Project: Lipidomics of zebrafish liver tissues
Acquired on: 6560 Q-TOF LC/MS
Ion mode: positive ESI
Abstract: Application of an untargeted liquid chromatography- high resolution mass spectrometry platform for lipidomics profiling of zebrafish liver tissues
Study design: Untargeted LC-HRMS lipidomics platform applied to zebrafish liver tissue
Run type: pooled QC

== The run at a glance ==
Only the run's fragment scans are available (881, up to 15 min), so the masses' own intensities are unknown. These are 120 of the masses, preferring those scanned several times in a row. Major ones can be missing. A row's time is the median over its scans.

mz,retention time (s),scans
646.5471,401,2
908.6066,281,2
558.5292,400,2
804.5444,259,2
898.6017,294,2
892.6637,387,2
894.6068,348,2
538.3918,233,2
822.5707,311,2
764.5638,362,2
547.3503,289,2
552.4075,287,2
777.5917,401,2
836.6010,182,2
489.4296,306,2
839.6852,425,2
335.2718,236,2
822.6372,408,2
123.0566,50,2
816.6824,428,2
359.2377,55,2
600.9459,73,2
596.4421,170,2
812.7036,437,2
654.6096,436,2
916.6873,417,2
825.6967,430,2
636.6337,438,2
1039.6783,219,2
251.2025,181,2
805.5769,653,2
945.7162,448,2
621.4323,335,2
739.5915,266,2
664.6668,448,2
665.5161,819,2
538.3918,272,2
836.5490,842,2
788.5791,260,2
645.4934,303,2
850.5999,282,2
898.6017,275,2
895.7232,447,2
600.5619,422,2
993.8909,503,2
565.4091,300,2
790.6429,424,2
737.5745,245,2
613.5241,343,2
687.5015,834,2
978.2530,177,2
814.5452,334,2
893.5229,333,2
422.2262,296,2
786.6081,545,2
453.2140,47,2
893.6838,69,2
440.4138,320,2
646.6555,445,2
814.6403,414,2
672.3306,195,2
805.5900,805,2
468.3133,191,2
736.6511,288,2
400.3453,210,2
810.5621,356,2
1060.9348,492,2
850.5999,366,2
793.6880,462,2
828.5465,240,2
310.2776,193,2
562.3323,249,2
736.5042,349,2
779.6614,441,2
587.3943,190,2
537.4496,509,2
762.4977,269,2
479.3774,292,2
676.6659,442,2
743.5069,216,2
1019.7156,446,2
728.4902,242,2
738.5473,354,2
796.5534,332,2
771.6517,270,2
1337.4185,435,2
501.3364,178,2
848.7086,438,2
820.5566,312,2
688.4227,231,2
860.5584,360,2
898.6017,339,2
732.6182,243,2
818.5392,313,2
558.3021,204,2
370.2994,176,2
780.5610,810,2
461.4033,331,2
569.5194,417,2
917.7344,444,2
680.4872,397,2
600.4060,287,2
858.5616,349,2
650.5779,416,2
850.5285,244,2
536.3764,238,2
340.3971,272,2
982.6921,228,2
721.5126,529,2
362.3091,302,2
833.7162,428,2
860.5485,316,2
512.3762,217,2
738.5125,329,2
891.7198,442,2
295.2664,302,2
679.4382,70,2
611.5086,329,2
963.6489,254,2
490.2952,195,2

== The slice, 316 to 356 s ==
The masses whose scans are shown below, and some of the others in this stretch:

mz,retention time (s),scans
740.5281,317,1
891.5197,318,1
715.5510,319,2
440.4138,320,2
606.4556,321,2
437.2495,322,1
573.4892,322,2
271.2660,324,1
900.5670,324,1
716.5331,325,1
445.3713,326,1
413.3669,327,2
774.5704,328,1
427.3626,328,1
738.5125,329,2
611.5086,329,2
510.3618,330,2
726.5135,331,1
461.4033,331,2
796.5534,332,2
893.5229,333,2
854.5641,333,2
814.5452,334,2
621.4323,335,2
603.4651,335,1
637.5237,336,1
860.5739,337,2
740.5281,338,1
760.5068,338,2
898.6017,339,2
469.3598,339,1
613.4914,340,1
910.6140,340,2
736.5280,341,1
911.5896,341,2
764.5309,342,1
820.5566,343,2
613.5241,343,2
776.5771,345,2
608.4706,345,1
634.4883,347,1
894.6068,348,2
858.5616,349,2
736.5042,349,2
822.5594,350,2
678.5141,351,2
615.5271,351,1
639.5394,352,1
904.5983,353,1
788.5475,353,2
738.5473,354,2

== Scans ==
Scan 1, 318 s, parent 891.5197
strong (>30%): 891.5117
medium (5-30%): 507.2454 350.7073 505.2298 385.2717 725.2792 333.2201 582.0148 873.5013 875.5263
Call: The ion is C50H77NaO10P+. Another ion of the same compound would help confirm this.
Peak assignments:
  505.2298 C25H39NaO7P+
  507.2454 C25H41NaO7P+
  873.5013 C50H75NaO9P+
  891.5117 C50H77NaO10P+ precursor

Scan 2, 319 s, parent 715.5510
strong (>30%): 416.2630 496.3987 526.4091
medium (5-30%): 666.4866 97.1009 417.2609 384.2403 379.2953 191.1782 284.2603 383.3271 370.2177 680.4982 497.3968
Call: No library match. Candidate ion formulas, none certain: C39H75N2O9+, score 0.26. Small ions: 97.1009 C7H13+.

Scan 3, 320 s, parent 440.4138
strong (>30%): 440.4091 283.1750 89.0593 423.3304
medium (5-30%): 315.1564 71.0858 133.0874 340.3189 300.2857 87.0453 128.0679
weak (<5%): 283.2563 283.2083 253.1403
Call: Ion formula probably C27H54NO3+. This scan alone may not settle the call.

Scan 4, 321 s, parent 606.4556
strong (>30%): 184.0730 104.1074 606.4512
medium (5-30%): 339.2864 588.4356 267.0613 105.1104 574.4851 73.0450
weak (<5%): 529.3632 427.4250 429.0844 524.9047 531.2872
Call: Level 3: LPC 24:1 | C32H64NO7P | [M+H]+. The chain is known only by its carbons and double bonds.
Peak assignments:
  104.1074 C5H14NO+
  184.0730 C5H15NO4P+
  267.0613 C9H16O7P+
  529.3632 C29H54O6P+
  588.4356 C32H63NO6P+
  606.4512 C32H65NO7P+ precursor

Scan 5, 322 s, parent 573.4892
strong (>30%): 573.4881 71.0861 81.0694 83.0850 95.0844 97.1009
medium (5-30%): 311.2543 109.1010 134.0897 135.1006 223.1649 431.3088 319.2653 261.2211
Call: Ion formula probably C37H65O4+. This scan alone may not settle the call.
Peak assignments:
  71.0861 C5H11+
  81.0694 C6H9+
  83.0850 C6H11+
  95.0844 C7H11+
  97.1009 C7H13+
  109.1010 C8H13+
  135.1006 C6H15O3+
  261.2211 C18H29O+
  573.4881 C37H65O4+ precursor

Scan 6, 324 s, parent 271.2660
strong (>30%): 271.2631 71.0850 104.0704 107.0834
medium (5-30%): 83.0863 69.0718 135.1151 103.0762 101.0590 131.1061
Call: Ion formula probably C17H35O2+.

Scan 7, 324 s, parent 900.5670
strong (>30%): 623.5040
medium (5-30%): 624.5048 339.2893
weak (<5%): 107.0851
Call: [M+NH4]+ of PI 38:6, C47H79O13P (rule-based lipid annotation). Only the total of carbons and double bonds is known.
Peak assignments:
  339.2893 C21H39O3+

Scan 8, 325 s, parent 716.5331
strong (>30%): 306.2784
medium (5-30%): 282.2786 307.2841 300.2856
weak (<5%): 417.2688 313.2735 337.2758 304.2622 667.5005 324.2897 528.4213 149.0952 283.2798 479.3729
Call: Tentatively LNAPE 16:0/N-18:2, CCCCCC=CCC=CCCCCCCCC(=O)NCCOP(=O)(O)OCC(O)COC(=O)CCCCCCCCCCCCCCC or a related isomer (C39H74NO8P, [M+H]+).
Peak assignments:
  282.2786 C18H36NO+
  304.2622 C20H34NO+
  306.2784 C20H36NO+
  313.2735 C19H37O3+

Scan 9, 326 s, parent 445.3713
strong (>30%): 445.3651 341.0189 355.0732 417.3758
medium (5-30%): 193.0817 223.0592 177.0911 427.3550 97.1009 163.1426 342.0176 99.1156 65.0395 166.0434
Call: Ion formula probably C29H49O3+.

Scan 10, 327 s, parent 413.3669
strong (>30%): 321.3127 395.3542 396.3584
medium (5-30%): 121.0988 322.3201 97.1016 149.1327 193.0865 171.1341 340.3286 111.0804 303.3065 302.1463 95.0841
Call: Tentatively the lipid MG 22:1 (C25H48O4, [M+H]+).
Peak assignments:
  97.1016 C7H13+
  111.0804 C7H11O+
  149.1327 C11H17+
  321.3127 C22H41O+
  395.3542 C25H47O3+

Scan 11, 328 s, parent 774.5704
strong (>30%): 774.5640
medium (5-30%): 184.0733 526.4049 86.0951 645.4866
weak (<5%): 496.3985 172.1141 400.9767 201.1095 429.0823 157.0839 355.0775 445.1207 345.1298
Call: C42H81NO9P+; most likely C42H80NO9P as [M+H]+. No structure assigned. Likely class: Glycerophospholipids.
Peak assignments:
  184.0733 C5H15NO4P+
  345.1298 C12H26O9P+
  496.3985 C29H54NO5+
  526.4049 C30H57NO4P+
  645.4866 C36H70O7P+
  774.5640 C42H81NO9P+ precursor

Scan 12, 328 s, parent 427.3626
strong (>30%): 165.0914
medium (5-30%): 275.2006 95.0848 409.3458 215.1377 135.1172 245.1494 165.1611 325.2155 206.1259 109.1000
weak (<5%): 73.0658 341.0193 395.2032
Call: Ion formula probably C29H47O2+. This scan alone may not settle the call.
Peak assignments:
  95.0848 C7H11+
  109.1000 C8H13+
  135.1172 C10H15+
  165.0914 C10H13O2+
  275.2006 C18H27O2+
  409.3458 C29H45O+

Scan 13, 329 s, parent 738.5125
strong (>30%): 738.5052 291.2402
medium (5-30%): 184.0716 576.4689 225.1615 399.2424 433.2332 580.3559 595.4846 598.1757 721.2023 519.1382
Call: Appears at about the same time as scan 8, and the two masses fit one molecule, C39H74NO8P, as [M+H]+ there and [M+Na]+ here. That would make the ion C39H74NNaO8P+.

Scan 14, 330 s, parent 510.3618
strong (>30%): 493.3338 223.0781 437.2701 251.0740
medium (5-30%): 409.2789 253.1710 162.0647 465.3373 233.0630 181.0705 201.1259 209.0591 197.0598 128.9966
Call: Formula C27H53NO4S ([M+Na]+), rings plus double bonds: 2. No structure assigned.
Peak assignments:
  223.0781 C12H15O2S+
  409.2789 C24H41O3S+
  437.2701 C23H42NaO4S+
  465.3373 C26H50NaO3S+
  493.3338 C27H50NaO4S+

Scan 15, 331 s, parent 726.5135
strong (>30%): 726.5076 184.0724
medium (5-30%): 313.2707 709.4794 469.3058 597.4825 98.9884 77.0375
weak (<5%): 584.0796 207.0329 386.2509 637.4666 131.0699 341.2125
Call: Lipid: PC 32:4 (C40H72NO8P, [M+H]+). Sum composition; the individual chains are not resolved.
Peak assignments:
  77.0375 C6H5+
  131.0699 C6H11O3+
  184.0724 C5H15NO4P+
  469.3058 C26H46O5P+
  709.4794 C40H70O8P+
  726.5076 C40H73NO8P+ precursor

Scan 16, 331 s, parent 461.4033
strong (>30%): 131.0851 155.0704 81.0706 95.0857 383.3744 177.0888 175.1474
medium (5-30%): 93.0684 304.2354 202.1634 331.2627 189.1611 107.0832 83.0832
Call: Ion formula probably C30H53O3+.
Peak assignments:
  81.0706 C6H9+
  95.0857 C7H11+
  131.0851 C10H11+
  155.0704 C8H11O3+
  175.1474 C13H19+
  331.2627 C22H35O2+

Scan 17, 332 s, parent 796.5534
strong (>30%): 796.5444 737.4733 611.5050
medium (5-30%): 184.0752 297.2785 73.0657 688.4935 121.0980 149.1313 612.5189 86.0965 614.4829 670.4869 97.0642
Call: Comes out with scan 11, and together they fit one molecule, C42H80NO9P, as [M+H]+ there and [M+Na]+ here. Tentatively the lipid PC 34:2;O (C42H80NO9P, [M+Na]+).
Peak assignments:
  73.0657 C4H9O+
  86.0965 C5H12N+
  97.0642 C6H9O+
  149.1313 C11H17+
  184.0752 C12H10NO+
  297.2785 C19H37O2+
  611.5050 C40H67O4+
  737.4733 C39H71NaO9P+
  796.5444 C42H80NNaO9P+ precursor

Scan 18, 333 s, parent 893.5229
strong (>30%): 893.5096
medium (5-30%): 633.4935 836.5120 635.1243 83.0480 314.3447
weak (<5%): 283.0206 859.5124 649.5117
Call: C46H79NaO13P+; most likely C46H79O13P as [M+Na]+. No structure assigned.
Peak assignments:
  83.0480 C5H7O+
  836.5120 C44H78NaO11P+•
  893.5096 C46H79NaO13P+ precursor

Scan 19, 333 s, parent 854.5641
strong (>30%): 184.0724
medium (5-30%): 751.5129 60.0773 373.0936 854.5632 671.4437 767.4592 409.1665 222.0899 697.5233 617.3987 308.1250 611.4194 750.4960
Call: Ion formula probably C46H81NO11P+.
Peak assignments:
  184.0724 C5H15NO4P+
  308.1250 C12H23NO6P+
  750.4960 C45H68NO8+
  854.5632 C46H81NO11P+ precursor
Possible structures for C46H80NO11P [M+H]+ (probability):
  PC(18:4(6Z,9Z,12Z,15Z)/PGF1alpha), CCC=CCC=CCC=CCC=CCCCCC(=O)OCC(COP(=O)([O-])OCC[N+](C)(C)C)OC(=O)CCCCCCC1C(O)CC(O)C1C=CC(O)CCCCC (0.11)
  CCC=CCC(O)C=CC1C2CC(OO2)C1CC=CCCCC(=O)OC(COC(=O)CCCCCCCC=CCCCCCCCC)COP(=O)([O-])OCC[N+](C)(C)C (0.03)
  none of these (0.86)

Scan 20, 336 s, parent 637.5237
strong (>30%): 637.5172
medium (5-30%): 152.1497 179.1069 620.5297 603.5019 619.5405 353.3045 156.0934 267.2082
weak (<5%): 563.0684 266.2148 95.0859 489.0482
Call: Ion formula probably C42H69O4+. This scan alone may not settle the call.

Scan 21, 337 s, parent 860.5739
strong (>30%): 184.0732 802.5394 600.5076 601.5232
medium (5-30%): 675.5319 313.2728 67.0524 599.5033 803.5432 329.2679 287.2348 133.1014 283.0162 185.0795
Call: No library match. Formula: undetermined. Small ions: 133.1014 C10H13+.

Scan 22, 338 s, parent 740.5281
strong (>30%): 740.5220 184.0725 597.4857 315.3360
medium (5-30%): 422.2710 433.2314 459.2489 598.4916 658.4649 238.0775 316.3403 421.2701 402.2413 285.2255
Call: Ion formula probably C41H75NO8P+.
Peak assignments:
  184.0725 C5H15NO4P+
  421.2701 C21H42O6P+
  459.2489 C23H40O7P+
  740.5220 C41H75NO8P+ precursor

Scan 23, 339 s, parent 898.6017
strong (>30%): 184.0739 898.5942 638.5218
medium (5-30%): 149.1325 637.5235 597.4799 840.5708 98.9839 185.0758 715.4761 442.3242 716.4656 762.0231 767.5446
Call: Probably PC 44:10;O, C52H84NO9P, as [M+H]+.
Peak assignments:
  98.9839 H4O4P+
  149.1325 C11H17+
  184.0739 C5H15NO4P+
  716.4656 C41H67NO7P+
  898.5942 C52H85NO9P+ precursor

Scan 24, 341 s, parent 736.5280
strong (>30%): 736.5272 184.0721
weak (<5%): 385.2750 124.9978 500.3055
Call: Tentatively the lipid PC O-34:6 (C42H74NO7P, [M+H]+). This scan alone may not settle the call.
Peak assignments:
  184.0721 C5H15NO4P+
  385.2750 C25H37O3+
  736.5272 C42H75NO7P+ precursor

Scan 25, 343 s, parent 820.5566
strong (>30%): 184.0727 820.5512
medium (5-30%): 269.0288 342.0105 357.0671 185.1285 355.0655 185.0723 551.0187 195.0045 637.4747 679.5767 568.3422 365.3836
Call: C46H79NO9P+; most likely C46H78NO9P as [M+H]+. No structure assigned.
Peak assignments:
  184.0727 C5H15NO4P+
  195.0045 C5H8O6P+
  568.3422 C30H51NO7P+
  637.4747 C41H66O3P+
  820.5512 C46H79NO9P+ precursor

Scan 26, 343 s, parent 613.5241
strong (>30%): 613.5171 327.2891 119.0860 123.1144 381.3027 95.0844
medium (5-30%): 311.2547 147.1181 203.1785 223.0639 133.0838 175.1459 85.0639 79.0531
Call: Ion formula probably C40H69O4+.

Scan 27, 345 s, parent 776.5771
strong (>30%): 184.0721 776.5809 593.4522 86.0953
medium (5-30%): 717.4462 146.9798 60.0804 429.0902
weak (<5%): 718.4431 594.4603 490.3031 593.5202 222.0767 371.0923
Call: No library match. Formula: undetermined. Small ions: 86.0953 C5H12N+, 60.0804 C3H10N+.

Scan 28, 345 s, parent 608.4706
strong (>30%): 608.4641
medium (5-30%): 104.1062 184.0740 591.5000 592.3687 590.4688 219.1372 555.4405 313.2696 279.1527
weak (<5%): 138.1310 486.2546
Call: [M+H]+ of LPC 24:0, C32H66NO7P (rule-based lipid annotation).
Peak assignments:
  104.1062 C5H14NO+
  184.0740 C5H15NO4P+
  219.1372 C14H19O2+
  608.4641 C32H67NO7P+ precursor

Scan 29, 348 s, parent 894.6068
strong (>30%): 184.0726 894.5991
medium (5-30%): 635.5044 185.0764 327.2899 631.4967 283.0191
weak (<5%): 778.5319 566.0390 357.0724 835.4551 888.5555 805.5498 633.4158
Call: Level 4: C53H85NO8P+.
Peak assignments:
  184.0726 C5H15NO4P+
  327.2899 C20H39O3+
  778.5319 C51H73NO3P+
  894.5991 C53H85NO8P+ precursor

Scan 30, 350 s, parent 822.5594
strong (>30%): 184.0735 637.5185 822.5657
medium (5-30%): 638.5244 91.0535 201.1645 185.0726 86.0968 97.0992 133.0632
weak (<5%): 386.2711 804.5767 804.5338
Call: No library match. Formula: undetermined. Small ions: 91.0535 C7H7+, 86.0968 C5H12N+.

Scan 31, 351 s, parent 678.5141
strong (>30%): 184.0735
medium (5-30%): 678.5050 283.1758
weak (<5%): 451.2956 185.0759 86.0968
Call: phosphatidylcholine; PC 28:0; C36H72NO8P; [M+H]+. Sum composition; the individual chains are not resolved.
Peak assignments:
  184.0735 C5H15NO4P+
  678.5050 C36H73NO8P+ precursor

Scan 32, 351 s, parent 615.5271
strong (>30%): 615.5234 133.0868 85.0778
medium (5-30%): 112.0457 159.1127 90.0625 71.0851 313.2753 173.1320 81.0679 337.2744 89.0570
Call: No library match. Formula: undetermined. Small ions: 173.1320 C13H17+, 133.0868 C6H13O3+, 71.0851 C5H11+. Often a marker: 133.0868 (polyethylene glycol unit); isomers are possible.

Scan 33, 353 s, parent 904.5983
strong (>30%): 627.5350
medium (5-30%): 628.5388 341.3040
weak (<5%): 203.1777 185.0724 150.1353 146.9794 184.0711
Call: C47H87NO13P+; most likely C47H83O13P as [M+NH4]+. No structure assigned.
Peak assignments:
  341.3040 C21H41O3+
  627.5350 C41H71O4+

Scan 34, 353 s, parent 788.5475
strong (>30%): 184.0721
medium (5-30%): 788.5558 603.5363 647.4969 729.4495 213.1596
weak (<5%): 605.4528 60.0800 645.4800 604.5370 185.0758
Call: C42H79NO10P+; most likely C42H78NO10P as [M+H]+. No structure assigned. Likely class: Glycerophospholipids.
Peak assignments:
  184.0721 C5H15NO4P+
  603.5363 C39H71O4+

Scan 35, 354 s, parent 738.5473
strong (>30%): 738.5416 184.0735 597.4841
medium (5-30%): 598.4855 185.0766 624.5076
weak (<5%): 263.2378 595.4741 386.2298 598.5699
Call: [M+H]+ of PC O-34:5, C42H76NO7P (rule-based lipid annotation).
Peak assignments:
  184.0735 C5H15NO4P+
  263.2378 C18H31O+
  738.5416 C42H77NO7P+ precursor

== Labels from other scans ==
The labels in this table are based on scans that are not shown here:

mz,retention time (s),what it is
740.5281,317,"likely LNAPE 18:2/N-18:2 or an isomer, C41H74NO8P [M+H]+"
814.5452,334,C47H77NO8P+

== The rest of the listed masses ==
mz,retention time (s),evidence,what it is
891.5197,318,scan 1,probably C50H77NaO10P+
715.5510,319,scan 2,unassigned
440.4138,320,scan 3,tentatively C27H54NO3+
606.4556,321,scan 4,"LPC 24:1, C32H64NO7P [M+H]+"
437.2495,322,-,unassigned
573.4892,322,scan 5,tentatively C37H65O4+
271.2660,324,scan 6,tentatively C17H35O2+
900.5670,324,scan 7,"PI 38:6, C47H79O13P [M+NH4]+"
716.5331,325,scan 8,"tentatively LNAPE 16:0/N-18:2 or an isomer, C39H74NO8P [M+H]+"
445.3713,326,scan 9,tentatively C29H49O3+
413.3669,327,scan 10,"tentatively MG 22:1, C25H48O4 [M+H]+"
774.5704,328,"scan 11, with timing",probably [M+H]+ of the molecule that gives 796.5534 (tentatively PC 34:2;O)
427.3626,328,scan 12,tentatively C29H47O2+
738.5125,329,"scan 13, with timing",probably [M+Na]+ of the molecule that gives 716.5331 (tentatively LNAPE 16:0/N-18:2 or an isomer)
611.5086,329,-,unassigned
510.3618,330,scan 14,probably C27H53NO4S [M+Na]+
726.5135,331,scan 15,"PC 32:4, C40H72NO8P [M+H]+"
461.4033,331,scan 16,tentatively C30H53O3+
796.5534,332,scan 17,"tentatively PC 34:2;O, C42H80NO9P [M+Na]+"
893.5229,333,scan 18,probably C46H79O13P [M+Na]+
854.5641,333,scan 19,tentatively C46H81NO11P+
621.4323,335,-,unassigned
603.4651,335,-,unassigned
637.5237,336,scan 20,tentatively C42H69O4+
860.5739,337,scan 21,unassigned
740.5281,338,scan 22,tentatively C41H75NO8P+
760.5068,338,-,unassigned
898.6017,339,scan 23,"likely PC 44:10;O, C52H84NO9P [M+H]+"
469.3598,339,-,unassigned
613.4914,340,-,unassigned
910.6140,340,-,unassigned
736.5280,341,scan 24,"tentatively PC O-34:6, C42H74NO7P [M+H]+"
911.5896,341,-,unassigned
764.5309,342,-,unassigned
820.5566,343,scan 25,probably C46H78NO9P [M+H]+
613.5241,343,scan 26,tentatively C40H69O4+
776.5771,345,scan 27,unassigned
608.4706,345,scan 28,"LPC 24:0, C32H66NO7P [M+H]+"
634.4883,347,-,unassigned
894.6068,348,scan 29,C53H85NO8P+
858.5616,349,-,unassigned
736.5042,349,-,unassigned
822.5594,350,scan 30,unassigned
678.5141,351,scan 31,"PC 28:0, C36H72NO8P [M+H]+"
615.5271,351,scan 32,unassigned
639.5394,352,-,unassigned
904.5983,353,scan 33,probably C47H83O13P [M+NH4]+
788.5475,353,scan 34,probably C42H78NO10P [M+H]+
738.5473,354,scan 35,"PC O-34:5, C42H76NO7P [M+H]+"

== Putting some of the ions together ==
- At 325 s, 2 masses probably come from one molecule, tentatively LNAPE 16:0/N-18:2 or an isomer (C39H74NO8P): 716.5331 [M+H]+ and 738.5125 [M+Na]+.
- At 332 s, 2 masses probably come from one molecule, tentatively PC 34:2;O (C42H80NO9P): 796.5534 [M+Na]+ and 774.5704 [M+H]+.